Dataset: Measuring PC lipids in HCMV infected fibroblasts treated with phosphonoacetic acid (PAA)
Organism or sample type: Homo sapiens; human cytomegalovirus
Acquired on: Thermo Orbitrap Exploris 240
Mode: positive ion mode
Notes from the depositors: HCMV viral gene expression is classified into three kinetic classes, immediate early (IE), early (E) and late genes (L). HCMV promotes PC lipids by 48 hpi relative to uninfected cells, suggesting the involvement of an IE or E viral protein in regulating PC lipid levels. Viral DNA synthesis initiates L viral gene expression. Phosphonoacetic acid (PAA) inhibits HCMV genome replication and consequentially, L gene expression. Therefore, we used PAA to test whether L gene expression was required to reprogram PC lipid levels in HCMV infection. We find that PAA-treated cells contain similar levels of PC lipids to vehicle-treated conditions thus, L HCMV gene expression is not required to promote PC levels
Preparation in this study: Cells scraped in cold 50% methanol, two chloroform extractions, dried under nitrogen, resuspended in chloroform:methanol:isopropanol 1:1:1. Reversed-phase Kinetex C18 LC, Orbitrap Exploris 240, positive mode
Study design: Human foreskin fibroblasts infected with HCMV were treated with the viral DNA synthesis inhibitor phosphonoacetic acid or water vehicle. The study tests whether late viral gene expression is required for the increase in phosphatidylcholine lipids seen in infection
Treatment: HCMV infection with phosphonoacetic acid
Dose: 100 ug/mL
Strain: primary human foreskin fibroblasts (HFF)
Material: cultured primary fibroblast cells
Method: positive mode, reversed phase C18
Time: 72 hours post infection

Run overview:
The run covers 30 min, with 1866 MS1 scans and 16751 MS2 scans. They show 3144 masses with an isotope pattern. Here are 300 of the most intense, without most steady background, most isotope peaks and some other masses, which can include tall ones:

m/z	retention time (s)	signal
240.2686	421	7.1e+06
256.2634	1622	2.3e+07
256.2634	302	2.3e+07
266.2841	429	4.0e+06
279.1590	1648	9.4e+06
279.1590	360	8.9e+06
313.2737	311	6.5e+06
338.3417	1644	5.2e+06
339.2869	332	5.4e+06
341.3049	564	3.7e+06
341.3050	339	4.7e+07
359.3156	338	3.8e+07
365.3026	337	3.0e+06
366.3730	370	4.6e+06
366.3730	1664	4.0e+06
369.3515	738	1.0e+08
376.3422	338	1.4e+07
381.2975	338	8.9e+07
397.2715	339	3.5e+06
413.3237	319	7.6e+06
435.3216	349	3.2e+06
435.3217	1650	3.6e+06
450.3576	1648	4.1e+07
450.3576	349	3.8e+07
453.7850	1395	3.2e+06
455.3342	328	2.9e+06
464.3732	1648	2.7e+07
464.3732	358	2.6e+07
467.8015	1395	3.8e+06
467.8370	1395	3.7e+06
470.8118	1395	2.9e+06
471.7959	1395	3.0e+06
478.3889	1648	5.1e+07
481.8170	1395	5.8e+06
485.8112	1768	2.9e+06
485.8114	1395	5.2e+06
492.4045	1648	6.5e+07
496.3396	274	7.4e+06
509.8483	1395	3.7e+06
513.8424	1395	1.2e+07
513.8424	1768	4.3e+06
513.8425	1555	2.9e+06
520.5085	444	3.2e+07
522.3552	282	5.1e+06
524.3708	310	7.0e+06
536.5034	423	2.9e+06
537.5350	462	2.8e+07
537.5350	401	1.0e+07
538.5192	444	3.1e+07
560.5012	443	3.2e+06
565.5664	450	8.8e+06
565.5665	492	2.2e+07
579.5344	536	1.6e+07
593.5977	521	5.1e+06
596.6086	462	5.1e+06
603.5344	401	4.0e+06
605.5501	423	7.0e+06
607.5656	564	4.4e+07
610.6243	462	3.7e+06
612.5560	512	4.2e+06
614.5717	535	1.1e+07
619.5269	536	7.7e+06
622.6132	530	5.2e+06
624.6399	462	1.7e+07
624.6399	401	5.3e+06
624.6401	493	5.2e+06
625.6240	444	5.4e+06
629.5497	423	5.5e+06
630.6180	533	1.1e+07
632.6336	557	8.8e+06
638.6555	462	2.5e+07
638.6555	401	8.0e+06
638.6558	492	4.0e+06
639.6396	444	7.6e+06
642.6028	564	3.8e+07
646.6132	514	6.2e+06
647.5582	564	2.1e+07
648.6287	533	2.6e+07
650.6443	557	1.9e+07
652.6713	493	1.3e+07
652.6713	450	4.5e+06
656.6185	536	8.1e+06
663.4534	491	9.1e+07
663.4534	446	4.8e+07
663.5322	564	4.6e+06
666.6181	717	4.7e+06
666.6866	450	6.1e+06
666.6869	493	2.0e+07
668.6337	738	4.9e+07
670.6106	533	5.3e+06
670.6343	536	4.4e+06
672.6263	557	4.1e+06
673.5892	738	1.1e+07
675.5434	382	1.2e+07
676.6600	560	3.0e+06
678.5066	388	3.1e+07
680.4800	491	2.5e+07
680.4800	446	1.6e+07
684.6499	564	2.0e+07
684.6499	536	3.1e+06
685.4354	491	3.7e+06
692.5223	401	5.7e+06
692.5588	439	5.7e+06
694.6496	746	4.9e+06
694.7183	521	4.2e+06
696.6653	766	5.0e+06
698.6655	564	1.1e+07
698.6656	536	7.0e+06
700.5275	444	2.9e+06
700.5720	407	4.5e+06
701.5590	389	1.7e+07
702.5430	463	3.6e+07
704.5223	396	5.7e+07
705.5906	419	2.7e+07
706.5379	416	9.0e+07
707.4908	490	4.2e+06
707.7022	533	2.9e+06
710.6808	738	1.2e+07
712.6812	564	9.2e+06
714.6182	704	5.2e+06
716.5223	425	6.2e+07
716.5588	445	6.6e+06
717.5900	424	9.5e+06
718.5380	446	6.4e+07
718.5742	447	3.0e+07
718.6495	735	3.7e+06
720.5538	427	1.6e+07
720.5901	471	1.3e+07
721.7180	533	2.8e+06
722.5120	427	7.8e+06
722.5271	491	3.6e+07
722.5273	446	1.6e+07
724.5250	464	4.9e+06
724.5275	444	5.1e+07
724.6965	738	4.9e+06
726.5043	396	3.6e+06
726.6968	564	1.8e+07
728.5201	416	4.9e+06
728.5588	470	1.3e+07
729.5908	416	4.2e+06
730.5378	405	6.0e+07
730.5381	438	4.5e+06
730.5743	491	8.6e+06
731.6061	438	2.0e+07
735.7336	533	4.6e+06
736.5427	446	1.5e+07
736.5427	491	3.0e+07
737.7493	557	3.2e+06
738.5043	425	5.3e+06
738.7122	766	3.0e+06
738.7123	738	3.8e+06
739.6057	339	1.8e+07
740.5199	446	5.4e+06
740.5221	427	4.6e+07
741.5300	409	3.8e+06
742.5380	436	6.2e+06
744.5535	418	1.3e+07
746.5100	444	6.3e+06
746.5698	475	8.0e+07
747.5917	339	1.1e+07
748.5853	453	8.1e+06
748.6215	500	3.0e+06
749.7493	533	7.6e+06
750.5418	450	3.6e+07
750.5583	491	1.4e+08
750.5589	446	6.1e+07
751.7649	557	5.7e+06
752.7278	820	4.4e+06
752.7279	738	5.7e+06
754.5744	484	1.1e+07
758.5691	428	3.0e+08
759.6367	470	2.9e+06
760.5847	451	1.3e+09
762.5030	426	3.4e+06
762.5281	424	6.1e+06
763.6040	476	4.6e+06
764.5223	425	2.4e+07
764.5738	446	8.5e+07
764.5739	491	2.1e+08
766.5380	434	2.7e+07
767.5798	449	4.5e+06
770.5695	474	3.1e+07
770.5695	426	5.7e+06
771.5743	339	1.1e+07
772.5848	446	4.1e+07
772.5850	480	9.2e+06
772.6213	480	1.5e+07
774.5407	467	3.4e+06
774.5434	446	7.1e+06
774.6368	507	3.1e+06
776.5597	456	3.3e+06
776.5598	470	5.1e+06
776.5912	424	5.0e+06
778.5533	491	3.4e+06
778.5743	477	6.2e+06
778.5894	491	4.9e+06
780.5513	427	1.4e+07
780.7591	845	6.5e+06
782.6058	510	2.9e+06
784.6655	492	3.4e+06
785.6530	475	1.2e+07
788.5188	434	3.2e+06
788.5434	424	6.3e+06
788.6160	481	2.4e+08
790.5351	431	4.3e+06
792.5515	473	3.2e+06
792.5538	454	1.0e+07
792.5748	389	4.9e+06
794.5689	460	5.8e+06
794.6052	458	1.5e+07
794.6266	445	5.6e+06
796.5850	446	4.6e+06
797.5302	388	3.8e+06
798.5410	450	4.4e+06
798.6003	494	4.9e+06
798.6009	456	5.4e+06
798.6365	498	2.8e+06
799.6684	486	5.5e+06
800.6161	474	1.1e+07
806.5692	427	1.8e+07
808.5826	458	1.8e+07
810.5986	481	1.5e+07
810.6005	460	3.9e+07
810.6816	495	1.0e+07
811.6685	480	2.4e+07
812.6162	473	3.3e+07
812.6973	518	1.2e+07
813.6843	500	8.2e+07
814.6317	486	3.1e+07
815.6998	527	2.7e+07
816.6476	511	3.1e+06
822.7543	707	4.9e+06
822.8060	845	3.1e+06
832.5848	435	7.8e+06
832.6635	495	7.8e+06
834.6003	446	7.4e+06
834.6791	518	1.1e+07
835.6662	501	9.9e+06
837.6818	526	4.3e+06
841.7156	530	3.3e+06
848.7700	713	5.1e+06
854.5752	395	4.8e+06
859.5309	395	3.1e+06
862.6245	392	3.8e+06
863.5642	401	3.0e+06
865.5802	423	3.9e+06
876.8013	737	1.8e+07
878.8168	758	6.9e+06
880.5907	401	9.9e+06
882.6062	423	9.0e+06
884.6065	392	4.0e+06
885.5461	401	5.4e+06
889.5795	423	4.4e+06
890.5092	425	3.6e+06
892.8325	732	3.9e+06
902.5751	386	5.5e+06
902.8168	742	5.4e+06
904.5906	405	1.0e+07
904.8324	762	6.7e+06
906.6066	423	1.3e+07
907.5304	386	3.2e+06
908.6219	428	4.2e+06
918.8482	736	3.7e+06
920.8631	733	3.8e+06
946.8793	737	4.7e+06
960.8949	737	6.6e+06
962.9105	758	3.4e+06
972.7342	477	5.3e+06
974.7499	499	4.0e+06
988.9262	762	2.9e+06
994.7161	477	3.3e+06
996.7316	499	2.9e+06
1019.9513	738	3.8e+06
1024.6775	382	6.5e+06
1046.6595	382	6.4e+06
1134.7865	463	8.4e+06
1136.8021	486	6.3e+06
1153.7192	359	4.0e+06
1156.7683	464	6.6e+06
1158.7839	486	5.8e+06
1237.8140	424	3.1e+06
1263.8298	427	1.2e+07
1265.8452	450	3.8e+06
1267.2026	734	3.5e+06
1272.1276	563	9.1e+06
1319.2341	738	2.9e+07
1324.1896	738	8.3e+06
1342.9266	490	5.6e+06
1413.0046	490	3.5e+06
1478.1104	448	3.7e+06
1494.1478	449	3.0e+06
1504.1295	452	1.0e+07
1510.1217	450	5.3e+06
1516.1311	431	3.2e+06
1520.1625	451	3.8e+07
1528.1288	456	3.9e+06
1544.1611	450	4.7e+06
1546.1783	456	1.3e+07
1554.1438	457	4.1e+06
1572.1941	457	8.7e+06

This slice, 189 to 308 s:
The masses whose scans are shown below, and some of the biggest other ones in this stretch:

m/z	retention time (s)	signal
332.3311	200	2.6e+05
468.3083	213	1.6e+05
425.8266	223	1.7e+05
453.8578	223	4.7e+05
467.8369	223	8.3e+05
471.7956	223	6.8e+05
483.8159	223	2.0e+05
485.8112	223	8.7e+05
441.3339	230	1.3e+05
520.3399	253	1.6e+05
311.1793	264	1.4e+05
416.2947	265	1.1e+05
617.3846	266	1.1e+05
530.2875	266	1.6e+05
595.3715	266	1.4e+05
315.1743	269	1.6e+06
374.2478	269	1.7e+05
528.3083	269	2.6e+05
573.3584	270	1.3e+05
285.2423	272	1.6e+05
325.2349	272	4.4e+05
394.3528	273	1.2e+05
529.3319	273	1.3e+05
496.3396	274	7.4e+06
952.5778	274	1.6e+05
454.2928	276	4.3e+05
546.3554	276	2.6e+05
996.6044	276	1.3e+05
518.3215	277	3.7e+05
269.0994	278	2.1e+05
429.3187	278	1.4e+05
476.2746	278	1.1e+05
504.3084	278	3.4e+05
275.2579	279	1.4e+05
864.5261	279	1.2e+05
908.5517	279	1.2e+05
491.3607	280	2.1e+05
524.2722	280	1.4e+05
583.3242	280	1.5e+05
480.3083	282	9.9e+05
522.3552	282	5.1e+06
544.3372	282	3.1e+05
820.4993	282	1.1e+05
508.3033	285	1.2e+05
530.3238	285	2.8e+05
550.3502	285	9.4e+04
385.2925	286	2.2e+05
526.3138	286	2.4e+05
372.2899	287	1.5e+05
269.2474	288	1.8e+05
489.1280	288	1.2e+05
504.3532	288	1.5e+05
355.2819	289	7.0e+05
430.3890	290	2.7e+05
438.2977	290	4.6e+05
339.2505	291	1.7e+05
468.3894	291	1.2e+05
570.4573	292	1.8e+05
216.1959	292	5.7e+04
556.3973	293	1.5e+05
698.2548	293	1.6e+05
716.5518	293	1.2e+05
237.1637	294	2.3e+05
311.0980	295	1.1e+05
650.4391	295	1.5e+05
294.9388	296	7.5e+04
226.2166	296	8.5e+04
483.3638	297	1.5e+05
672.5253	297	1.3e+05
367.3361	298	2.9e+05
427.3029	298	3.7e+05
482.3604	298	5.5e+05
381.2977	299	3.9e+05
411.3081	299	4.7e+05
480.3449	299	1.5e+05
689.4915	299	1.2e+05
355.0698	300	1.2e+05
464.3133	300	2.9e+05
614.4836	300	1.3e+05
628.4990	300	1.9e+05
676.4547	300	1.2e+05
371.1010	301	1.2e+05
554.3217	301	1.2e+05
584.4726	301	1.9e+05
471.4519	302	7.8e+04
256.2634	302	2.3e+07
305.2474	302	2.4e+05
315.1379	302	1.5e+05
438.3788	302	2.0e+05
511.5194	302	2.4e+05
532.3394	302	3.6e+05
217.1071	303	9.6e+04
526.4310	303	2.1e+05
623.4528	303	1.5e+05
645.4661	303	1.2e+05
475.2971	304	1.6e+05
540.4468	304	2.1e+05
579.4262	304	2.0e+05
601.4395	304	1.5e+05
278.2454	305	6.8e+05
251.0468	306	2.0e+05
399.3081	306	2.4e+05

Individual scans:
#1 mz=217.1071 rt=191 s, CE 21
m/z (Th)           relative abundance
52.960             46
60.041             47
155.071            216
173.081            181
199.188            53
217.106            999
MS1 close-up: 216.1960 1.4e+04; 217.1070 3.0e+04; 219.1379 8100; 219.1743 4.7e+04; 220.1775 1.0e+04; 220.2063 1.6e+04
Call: Candidate ion formulas, none certain: C10H17O5+, score 0.50.

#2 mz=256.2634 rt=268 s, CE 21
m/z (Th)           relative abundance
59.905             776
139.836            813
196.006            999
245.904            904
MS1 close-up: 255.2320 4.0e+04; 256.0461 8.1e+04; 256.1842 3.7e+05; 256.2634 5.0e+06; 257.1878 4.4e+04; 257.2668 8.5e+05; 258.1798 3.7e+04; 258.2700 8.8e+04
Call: Tentative composition C16H34NO+. Much of the strong signal is not assigned to this ion.

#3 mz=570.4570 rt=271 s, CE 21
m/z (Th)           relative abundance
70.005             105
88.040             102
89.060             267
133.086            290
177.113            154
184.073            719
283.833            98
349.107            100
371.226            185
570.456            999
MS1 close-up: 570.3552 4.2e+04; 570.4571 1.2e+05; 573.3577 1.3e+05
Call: Unassigned.

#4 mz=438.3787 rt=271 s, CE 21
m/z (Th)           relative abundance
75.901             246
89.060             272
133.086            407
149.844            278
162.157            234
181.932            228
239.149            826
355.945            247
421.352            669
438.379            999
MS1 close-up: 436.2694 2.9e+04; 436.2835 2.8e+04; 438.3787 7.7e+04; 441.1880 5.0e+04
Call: C23H52NO6+; most likely C23H48O6 as [M+NH4]+. No structure assigned. Class: Organooxygen compounds.
Structure candidates for C23H48O6 [M+NH4]+, most likely first: 2-[2-[2-[2-(2-tridecoxyethoxy)ethoxy]ethoxy]ethoxy]ethanol, CCCCCCCCCCCCCOCCOCCOCCOCCOCCO 0.25; none of these 0.75
Assigned peaks: 239.149: C10H23O6+; 421.352: C23H49O6+ (NH3 lost); 438.379: C23H52NO6+ precursor

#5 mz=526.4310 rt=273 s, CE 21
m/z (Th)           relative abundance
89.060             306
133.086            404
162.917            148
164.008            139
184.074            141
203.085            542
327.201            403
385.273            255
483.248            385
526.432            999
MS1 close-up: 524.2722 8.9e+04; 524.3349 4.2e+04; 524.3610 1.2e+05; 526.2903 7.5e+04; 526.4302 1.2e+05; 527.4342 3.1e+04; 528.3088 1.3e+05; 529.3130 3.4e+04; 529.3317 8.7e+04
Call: Tentative composition C27H60NO8+. This scan alone may not settle the call.

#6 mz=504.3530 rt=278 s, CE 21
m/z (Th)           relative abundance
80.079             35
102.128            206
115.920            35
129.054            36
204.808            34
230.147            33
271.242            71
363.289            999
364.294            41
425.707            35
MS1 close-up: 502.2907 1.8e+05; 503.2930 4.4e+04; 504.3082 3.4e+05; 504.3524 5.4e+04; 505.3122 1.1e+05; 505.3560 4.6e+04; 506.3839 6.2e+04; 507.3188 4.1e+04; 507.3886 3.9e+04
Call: No annotation. The spectrum may be mixed.

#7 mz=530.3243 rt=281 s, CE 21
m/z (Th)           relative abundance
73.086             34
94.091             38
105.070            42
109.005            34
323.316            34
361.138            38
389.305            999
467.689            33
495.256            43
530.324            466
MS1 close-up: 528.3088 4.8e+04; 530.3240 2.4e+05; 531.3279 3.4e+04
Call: lysophosphatidylethanolamine; LPE 22:4; C27H48NO7P; [M+H]+.
Assigned peaks: 105.070: C8H9+; 389.305: C25H41O3+; 530.324: C27H49NO7P+ precursor

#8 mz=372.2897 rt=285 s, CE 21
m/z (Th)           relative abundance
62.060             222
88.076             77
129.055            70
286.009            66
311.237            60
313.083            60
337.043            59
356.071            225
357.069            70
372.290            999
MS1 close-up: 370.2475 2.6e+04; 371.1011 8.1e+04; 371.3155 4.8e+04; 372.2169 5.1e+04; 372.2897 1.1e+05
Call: Lipid: NAE 22:6 (C24H37NO2, [M+H]+). The chain is known only by its carbons and double bonds.
Assigned peaks: 62.060: C2H8NO+; 88.076: C4H10NO+; 311.237: C22H31O+ (C2H7NO lost); 372.290: C24H38NO2+ precursor

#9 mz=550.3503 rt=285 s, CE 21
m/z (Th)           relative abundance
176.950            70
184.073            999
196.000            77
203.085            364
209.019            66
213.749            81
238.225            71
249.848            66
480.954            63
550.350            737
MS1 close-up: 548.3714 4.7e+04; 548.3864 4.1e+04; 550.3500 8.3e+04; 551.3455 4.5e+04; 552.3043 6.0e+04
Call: C27H53NO8P+; most likely C27H52NO8P as [M+H]+. No structure assigned. Class: Glycerophospholipids.
Assigned peaks: 184.073: C5H15NO4P+; 196.000: C4H7NO6P+; 203.085: C16H11+; 550.350: C27H53NO8P+ precursor

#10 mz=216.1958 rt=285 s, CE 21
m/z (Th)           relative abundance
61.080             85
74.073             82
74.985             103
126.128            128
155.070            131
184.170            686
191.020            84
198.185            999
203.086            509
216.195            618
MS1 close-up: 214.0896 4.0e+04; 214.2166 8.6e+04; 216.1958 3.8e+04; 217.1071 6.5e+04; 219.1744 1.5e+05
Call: C12H26NO2+; most likely C12H25NO2 as [M+H]+. No structure assigned.
Assigned peaks: 126.128: C8H16N+ (C4H10O2 lost); 184.170: C11H22NO+ (CH4O lost); 198.185: C12H24NO+ (H2O lost); 216.195: C12H26NO2+ precursor

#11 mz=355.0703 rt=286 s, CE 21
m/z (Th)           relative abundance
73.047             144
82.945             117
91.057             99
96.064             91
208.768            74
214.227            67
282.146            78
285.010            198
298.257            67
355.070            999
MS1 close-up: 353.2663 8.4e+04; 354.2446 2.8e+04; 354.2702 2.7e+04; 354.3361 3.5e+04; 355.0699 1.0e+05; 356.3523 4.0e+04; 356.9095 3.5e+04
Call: Likely siloxane background ion. This scan alone may not settle the call.

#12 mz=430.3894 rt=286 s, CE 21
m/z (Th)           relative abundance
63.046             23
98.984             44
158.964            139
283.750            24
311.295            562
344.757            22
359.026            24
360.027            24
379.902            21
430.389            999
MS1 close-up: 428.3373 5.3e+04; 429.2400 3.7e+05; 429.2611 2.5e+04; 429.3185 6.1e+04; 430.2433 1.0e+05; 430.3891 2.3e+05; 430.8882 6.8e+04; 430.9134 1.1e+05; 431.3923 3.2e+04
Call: Candidate ion formulas, none certain: C25H52NO4+, score 0.21. The spectrum may be mixed.

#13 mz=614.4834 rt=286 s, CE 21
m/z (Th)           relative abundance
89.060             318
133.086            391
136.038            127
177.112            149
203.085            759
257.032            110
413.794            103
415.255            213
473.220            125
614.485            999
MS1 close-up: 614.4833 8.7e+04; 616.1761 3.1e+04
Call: Tentative composition C31H68NO10+.

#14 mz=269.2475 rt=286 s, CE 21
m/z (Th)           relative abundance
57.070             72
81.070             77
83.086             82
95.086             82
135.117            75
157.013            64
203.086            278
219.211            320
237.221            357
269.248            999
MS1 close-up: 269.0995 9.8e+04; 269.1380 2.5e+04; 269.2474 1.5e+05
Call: A weak lead: FA 16:1 methyl ester, C17H32O2, [M+H]+.
Assigned peaks: 57.070: C4H9+; 81.070: C6H9+; 83.086: C6H11+; 95.086: C7H11+; 135.117: C10H15+; 219.211: C16H27+; 237.221: C16H29O+ (CH4O lost); 269.248: C17H33O2+ precursor

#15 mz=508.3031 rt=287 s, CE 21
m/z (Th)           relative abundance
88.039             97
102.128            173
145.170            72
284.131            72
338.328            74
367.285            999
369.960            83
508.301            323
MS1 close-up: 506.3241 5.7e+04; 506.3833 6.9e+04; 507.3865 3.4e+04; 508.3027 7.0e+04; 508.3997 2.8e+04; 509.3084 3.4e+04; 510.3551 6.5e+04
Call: Tentative composition C24H47NO8P+. Class: Glycerophospholipids.
Assigned peaks: 88.039: C3H6NO2+; 102.128: C6H16N+; 367.285: C22H39O4+; 508.301: C24H47NO8P+ precursor

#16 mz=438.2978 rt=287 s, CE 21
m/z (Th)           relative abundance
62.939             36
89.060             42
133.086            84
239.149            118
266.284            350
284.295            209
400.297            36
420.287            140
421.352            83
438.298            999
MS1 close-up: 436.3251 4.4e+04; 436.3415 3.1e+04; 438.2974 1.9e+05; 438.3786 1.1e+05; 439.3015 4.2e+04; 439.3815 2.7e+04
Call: [M+H]+ of LPE O-16:1, C21H44NO6P.
Assigned peaks: 266.284: C18H36N+; 284.295: C18H38NO+; 420.287: C21H43NO5P+ (H2O lost); 438.298: C21H45NO6P+ precursor

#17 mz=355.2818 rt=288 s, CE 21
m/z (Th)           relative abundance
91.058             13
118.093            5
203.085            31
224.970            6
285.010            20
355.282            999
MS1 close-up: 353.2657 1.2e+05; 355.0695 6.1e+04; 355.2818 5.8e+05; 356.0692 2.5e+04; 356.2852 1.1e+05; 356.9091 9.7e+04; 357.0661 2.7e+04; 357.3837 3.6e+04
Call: Likely siloxane background ion. This scan alone may not settle the call.

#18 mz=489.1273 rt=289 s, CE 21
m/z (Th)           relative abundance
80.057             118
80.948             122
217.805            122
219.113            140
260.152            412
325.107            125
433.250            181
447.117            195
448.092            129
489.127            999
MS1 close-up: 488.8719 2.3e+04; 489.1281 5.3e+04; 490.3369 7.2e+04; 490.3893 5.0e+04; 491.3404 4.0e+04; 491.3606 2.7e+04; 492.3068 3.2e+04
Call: Losses from the precursor: C2H2O to 447.117.

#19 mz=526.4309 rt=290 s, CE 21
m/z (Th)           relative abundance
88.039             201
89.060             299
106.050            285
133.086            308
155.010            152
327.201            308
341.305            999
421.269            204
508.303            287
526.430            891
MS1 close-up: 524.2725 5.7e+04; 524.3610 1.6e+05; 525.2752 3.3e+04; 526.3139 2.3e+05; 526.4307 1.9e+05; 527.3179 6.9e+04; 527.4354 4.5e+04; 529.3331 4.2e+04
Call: Tentative composition C27H60NO8+. The spectrum may be mixed.

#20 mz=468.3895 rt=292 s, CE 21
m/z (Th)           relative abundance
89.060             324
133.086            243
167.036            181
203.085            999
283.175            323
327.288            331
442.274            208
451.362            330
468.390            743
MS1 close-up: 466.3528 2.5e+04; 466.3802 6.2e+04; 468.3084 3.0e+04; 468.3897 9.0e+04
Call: C24H54NO7+; most likely C24H50O7 as [M+NH4]+. No structure assigned.

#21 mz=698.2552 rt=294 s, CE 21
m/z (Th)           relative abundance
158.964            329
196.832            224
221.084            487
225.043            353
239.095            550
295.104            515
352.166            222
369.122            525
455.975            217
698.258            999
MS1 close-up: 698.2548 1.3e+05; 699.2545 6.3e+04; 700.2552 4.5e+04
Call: Likely siloxane background ion. This scan alone may not settle the call.

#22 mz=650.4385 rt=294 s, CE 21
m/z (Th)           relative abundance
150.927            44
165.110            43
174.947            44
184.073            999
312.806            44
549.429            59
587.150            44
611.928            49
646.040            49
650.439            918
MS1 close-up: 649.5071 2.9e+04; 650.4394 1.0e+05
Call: Likely the lipid PC 25:1;O (C33H64NO9P, [M+H]+).
Assigned peaks: 184.073: C5H15NO4P+; 549.429: C30H62O6P+; 650.439: C33H65NO9P+ precursor

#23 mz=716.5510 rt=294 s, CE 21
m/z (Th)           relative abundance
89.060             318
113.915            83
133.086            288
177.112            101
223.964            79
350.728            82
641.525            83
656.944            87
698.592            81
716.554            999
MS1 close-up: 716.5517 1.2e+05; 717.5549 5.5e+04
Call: Tentative composition C36H78NO12+. This scan alone may not settle the call.

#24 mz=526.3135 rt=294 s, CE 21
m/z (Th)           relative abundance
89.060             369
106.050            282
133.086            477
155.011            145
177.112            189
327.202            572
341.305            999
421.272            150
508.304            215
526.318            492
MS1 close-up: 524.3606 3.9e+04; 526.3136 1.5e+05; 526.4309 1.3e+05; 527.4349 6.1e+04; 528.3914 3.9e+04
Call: Likely the lipid LPS 18:0 (C24H48NO9P, [M+H]+).
Assigned peaks: 89.060: C4H9O2+; 106.050: C3H8NO3+; 133.086: C6H13O3+; 155.011: C3H8O5P+; 177.112: C8H17O4+; 341.305: C21H41O3+; 421.272: C21H42O6P+; 508.304: C24H47NO8P+ (H2O lost); 526.318: C24H49NO9P+ precursor

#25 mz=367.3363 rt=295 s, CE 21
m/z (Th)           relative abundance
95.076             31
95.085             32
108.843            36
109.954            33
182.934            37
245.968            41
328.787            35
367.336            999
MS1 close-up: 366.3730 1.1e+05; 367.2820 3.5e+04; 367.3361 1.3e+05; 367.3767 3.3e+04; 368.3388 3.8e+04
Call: Composition C27H43+; not identified further. This scan alone may not settle the call.

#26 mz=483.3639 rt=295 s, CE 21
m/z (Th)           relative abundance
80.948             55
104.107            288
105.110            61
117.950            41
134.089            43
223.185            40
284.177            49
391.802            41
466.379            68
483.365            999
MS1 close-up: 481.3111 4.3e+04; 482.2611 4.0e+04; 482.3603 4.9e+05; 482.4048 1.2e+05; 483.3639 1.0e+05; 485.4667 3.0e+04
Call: Composition C24H53NO6P+; not identified further. The selected precursor is its M+1 isotope peak.

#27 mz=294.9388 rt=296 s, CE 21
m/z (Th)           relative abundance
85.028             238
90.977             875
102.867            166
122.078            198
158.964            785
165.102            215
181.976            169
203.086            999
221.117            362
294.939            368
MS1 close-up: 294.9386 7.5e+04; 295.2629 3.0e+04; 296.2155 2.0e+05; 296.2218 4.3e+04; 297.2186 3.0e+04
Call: Likely salt cluster ion.

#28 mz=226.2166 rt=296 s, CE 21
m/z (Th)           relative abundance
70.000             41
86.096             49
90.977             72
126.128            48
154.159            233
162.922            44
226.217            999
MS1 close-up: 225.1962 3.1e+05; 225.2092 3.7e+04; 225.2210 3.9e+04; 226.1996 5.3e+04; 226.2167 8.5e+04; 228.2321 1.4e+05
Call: Composition C14H28NO+; not identified further.
Assigned peaks: 86.096: C5H12N+; 126.128: C8H16N+; 154.159: C10H20N+ (C4H8O lost); 226.217: C14H28NO+ precursor

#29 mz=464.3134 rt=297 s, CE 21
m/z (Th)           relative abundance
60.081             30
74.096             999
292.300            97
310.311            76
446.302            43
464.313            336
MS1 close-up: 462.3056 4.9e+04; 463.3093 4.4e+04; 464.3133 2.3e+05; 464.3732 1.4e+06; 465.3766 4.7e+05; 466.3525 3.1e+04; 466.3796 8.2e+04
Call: Candidate ion formulas, none certain: C23H47NO6P+, score 0.94. If right, neutral C23H46NO6P, [M+H]+. If C23H47NO6P+: assigned ions: 446.302 C23H45NO5P+, 310.311 C20H40NO+, 292.300 C20H38N+, 74.096 C4H12N+. The spectrum may be mixed.

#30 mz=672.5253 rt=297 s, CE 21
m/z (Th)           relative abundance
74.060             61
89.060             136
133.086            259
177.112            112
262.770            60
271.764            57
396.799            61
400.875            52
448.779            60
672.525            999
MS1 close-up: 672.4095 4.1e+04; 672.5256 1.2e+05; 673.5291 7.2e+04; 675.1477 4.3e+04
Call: Tentative composition C34H74NO11+.
Assigned peaks: 89.060: C4H9O2+; 133.086: C6H13O3+; 177.112: C8H17O4+; 672.525: C34H74NO11+ precursor

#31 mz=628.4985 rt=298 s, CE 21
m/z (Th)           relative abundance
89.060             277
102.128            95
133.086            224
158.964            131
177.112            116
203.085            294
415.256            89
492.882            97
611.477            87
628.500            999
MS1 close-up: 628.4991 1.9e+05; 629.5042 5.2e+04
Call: Composition C32H70NO10+; not identified further. This scan alone may not settle the call.

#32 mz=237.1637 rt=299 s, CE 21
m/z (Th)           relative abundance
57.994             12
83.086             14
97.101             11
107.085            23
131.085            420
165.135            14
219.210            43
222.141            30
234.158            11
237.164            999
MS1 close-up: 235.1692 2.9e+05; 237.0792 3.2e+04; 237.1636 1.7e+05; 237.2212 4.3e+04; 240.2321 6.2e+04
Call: Composition C18H21+; not identified further.
Structure candidates, most likely first: 1,1-bis(3,5-dimethylphenyl)ethanol, Cc1cc(C)cc(C(C)(O)c2cc(C)cc(C)c2)c1 as [M+H-H2O]+ 0.08; 4-[1-(3,4-dimethylphenyl)ethenyl]-1,2-dimethylbenzene, C=C(c1ccc(C)c(C)c1)c1ccc(C)c(C)c1 as [M+H]+ 0.05; 1-[1-(3,5-dimethylphenyl)ethenyl]-3,5-dimethylbenzene, C=C(c1cc(C)cc(C)c1)c1cc(C)cc(C)c1 as [M+H]+ 0.04; 1,1-bis(2,5-dimethylphenyl)ethanol, Cc1ccc(C)c(C(C)(O)c2cc(C)ccc2C)c1 as [M+H-H2O]+ 0.03; none of these 0.80
Assigned peaks: 107.085: C8H11+; 131.085: C10H11+; 237.164: C18H21+ precursor

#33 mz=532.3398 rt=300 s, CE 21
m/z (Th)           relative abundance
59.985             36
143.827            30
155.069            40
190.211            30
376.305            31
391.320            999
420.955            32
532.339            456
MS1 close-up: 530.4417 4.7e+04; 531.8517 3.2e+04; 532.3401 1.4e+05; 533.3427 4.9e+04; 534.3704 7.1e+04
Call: Fragments are those of a lysophosphatidylethanolamine. Mass fits LPE 22:3, C27H50NO7P, as [M+H]+. The chain is known only by its carbons and double bonds.
Assigned peaks: 391.320: C25H43O3+; 532.339: C27H51NO7P+ precursor

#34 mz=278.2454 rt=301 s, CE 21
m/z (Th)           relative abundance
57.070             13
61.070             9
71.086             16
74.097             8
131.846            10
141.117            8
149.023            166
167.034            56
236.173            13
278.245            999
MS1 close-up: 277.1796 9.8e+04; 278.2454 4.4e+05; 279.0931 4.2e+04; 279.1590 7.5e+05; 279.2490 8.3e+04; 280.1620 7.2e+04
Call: This mass peaks at the same time as that of scan 2, and the two masses fit one molecule, C16H33NO, as [M+H]+ there and [M+Na]+ here. So this ion is probably C16H33NNaO+.

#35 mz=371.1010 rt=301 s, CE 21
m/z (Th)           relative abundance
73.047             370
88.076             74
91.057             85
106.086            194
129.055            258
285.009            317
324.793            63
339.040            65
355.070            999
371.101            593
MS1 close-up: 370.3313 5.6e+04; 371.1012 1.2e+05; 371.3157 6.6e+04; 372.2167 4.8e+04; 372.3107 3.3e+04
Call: Likely siloxane background ion.

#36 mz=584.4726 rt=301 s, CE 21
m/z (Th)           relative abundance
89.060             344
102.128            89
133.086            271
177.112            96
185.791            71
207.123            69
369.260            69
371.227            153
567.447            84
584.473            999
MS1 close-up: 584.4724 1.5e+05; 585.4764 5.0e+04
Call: Composition C30H66NO9+; not identified further. Class: Organooxygen compounds.
Assigned peaks: 89.060: C4H9O2+; 133.086: C6H13O3+; 177.112: C8H17O4+; 207.123: C9H19O5+; 371.227: C16H35O9+; 567.447: C30H63O9+ (NH3 lost); 584.473: C30H66NO9+ precursor

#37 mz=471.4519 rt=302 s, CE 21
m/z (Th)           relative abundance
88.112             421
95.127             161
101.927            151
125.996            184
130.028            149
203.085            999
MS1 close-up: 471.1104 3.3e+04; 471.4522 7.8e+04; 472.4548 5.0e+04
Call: Candidate ion formulas, none certain: C28H59N2O3+, score 0.39.

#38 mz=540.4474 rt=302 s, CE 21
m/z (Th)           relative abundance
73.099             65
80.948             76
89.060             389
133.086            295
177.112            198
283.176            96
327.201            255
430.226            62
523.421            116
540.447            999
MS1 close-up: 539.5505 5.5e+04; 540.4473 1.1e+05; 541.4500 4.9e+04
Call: Tentatively CCCCCCCCCCCCCCOCCOCCOCCOCCOCCOCCOCCO or a related isomer (C28H58O8, [M+NH4]+). Class: Organooxygen compounds.
Structure candidates for C28H58O8 [M+NH4]+, most likely first: CCCCCCCCCCCCCCOCCOCCOCCOCCOCCOCCOCCO 0.35; none of these 0.65
Assigned peaks: 283.176: C12H27O7+; 327.201: C14H31O8+; 523.421: C28H59O8+ (NH3 lost); 540.447: C28H62NO8+ precursor

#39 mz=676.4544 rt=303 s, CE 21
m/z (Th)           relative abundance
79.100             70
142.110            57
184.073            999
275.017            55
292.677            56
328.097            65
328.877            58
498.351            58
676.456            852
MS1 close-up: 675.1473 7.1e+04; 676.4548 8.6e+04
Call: Tentative composition C35H67NO9P+. Class: Glycerophospholipids.
Assigned peaks: 184.073: C5H15NO4P+; 676.456: C35H67NO9P+ precursor

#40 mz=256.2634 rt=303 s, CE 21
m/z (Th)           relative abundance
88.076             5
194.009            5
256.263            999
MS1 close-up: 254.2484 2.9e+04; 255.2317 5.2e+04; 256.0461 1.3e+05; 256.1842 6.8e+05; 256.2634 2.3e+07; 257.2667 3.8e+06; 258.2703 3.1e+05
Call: Composition C16H34NO+; not identified further. May be an in-source fragment.
Assigned peaks: 88.076: C4H10NO+; 256.263: C16H34NO+ precursor

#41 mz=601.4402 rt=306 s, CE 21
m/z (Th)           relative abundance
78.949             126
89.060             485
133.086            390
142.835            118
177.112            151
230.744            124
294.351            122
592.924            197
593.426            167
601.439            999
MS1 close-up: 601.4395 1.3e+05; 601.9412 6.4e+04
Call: No confident match or formula.

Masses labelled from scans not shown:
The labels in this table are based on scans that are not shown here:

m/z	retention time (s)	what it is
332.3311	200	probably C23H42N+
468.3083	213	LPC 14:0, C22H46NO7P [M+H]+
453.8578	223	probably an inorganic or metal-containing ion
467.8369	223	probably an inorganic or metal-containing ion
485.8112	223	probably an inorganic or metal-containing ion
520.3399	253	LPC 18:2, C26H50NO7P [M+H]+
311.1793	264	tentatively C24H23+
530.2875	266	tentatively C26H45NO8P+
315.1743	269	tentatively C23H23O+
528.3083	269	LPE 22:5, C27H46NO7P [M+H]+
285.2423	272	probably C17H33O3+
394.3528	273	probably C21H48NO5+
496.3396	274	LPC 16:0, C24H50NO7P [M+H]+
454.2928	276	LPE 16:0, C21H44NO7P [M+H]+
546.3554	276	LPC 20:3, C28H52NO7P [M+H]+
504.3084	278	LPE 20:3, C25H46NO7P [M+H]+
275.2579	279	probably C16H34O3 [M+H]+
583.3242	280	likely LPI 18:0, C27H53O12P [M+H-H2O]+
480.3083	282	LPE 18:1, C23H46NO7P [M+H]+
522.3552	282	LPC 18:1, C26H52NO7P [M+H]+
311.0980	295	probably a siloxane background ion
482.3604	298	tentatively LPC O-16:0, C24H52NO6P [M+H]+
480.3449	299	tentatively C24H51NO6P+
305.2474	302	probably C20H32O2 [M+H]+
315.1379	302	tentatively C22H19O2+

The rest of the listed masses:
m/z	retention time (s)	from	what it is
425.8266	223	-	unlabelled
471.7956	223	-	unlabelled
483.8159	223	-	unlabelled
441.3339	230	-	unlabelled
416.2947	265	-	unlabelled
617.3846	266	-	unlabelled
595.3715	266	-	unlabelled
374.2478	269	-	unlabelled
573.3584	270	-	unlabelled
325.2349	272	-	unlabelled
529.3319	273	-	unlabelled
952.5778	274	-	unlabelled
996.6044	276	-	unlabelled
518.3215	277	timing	probably [M+Na]+ of the molecule that gives 496.3396 (LPC 16:0)
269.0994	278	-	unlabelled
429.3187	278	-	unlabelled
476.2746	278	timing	probably [M+Na]+ of the molecule that gives 454.2928 (LPE 16:0)
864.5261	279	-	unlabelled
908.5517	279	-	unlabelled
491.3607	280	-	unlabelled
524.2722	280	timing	probably [M+2Na-H]+ of the molecule that gives 480.3083 (LPE 18:1)
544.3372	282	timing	probably [M+Na]+ of the molecule that gives 522.3552 (LPC 18:1)
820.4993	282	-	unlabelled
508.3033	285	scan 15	tentatively C24H47NO8P+
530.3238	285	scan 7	LPE 22:4, C27H48NO7P [M+H]+
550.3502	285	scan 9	probably C27H52NO8P [M+H]+
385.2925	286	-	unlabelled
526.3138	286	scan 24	likely LPS 18:0, C24H48NO9P [M+H]+
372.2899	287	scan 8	NAE 22:6, C24H37NO2 [M+H]+
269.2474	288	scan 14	tentatively FA 16:1 methyl ester, C17H32O2 [M+H]+
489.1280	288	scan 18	unlabelled
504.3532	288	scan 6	unlabelled
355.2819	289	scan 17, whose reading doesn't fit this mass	unlabelled
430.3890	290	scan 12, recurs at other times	unlabelled (perhaps background, or a peak's tail)
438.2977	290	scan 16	LPE O-16:1, C21H44NO6P [M+H]+
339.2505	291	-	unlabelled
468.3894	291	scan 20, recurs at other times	probably C24H50O7 [M+NH4]+ (perhaps background, or a peak's tail)
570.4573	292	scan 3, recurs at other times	unlabelled (perhaps background, or a peak's tail)
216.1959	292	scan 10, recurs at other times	probably C12H25NO2 [M+H]+ (perhaps background, or a peak's tail)
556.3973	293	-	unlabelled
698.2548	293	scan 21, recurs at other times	probably a siloxane background ion (perhaps background, or a peak's tail)
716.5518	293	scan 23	tentatively C36H78NO12+
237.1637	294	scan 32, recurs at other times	C18H21+ (perhaps background, or a peak's tail)
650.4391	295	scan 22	likely PC 25:1;O, C33H64NO9P [M+H]+
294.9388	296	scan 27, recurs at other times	probably a salt cluster ion (perhaps background, or a peak's tail)
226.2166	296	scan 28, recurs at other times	C14H28NO+ (perhaps background, or a peak's tail)
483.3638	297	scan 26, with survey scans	probably an isotope peak of 482.3604
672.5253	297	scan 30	tentatively C34H74NO11+
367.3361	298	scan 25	probably C27H43+
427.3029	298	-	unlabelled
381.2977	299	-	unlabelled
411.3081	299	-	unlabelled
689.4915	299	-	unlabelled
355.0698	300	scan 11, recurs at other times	probably a siloxane background ion (perhaps background, or a peak's tail)
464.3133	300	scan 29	unlabelled
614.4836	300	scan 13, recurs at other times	tentatively C31H68NO10+ (perhaps background, or a peak's tail)
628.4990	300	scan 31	probably C32H70NO10+
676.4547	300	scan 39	tentatively C35H67NO9P+
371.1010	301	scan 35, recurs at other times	probably a siloxane background ion (perhaps background, or a peak's tail)
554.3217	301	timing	probably [M+Na]+ of the molecule that gives 532.3394 (LPE 22:3)
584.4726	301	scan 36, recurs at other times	C30H66NO9+ (perhaps background, or a peak's tail)
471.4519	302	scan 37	unlabelled
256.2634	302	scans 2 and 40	tentatively C16H34NO+ (the spectrum may be mixed), which with 278.2454 and 511.5194 fits [M+H]+ of C16H33NO
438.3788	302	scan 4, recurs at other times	probably C23H48O6 [M+NH4]+ (perhaps background, or a peak's tail)
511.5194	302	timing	probably [2M+H]+ of the molecule that gives 256.2634 (tentatively C16H33NO)
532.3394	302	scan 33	LPE 22:3, C27H50NO7P [M+H]+
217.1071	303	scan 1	unlabelled
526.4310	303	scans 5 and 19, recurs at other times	tentatively C27H60NO8+ (perhaps background, or a peak's tail)
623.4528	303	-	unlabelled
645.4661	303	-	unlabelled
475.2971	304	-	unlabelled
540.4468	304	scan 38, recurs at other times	tentatively CCCCCCCCCCCCCCOCCOCCOCCOCCOCCOCCOCCO or an isomer, C28H58O8 [M+NH4]+, usually a lab contaminant (perhaps background, or a peak's tail)
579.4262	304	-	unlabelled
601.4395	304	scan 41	unlabelled
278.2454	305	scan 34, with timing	probably [M+Na]+ of the molecule that gives 256.2634 (tentatively C16H33NO)
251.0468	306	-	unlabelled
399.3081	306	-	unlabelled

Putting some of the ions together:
- At 274 s, 2 masses probably come from one molecule, LPC 16:0 (C24H50NO7P): 496.3396 [M+H]+ and 518.3215 [M+Na]+.
- At 276 s, 2 masses probably come from one molecule, LPE 16:0 (C21H44NO7P): 454.2928 [M+H]+ and 476.2746 [M+Na]+.
- At 282 s, 2 masses probably come from one molecule, LPC 18:1 (C26H52NO7P): 522.3552 [M+H]+ and 544.3372 [M+Na]+.
- At 282 s, 2 masses probably come from one molecule, LPE 18:1 (C23H46NO7P): 480.3083 [M+H]+ and 524.2722 [M+2Na-H]+.
- At 302 s, 2 masses probably come from one molecule, LPE 22:3 (C27H50NO7P): 532.3394 [M+H]+ and 554.3217 [M+Na]+.
- At 302 s, 3 masses probably come from one molecule, C16H33NO: 256.2634 [M+H]+, 278.2454 [M+Na]+ and 511.5194 [2M+H]+.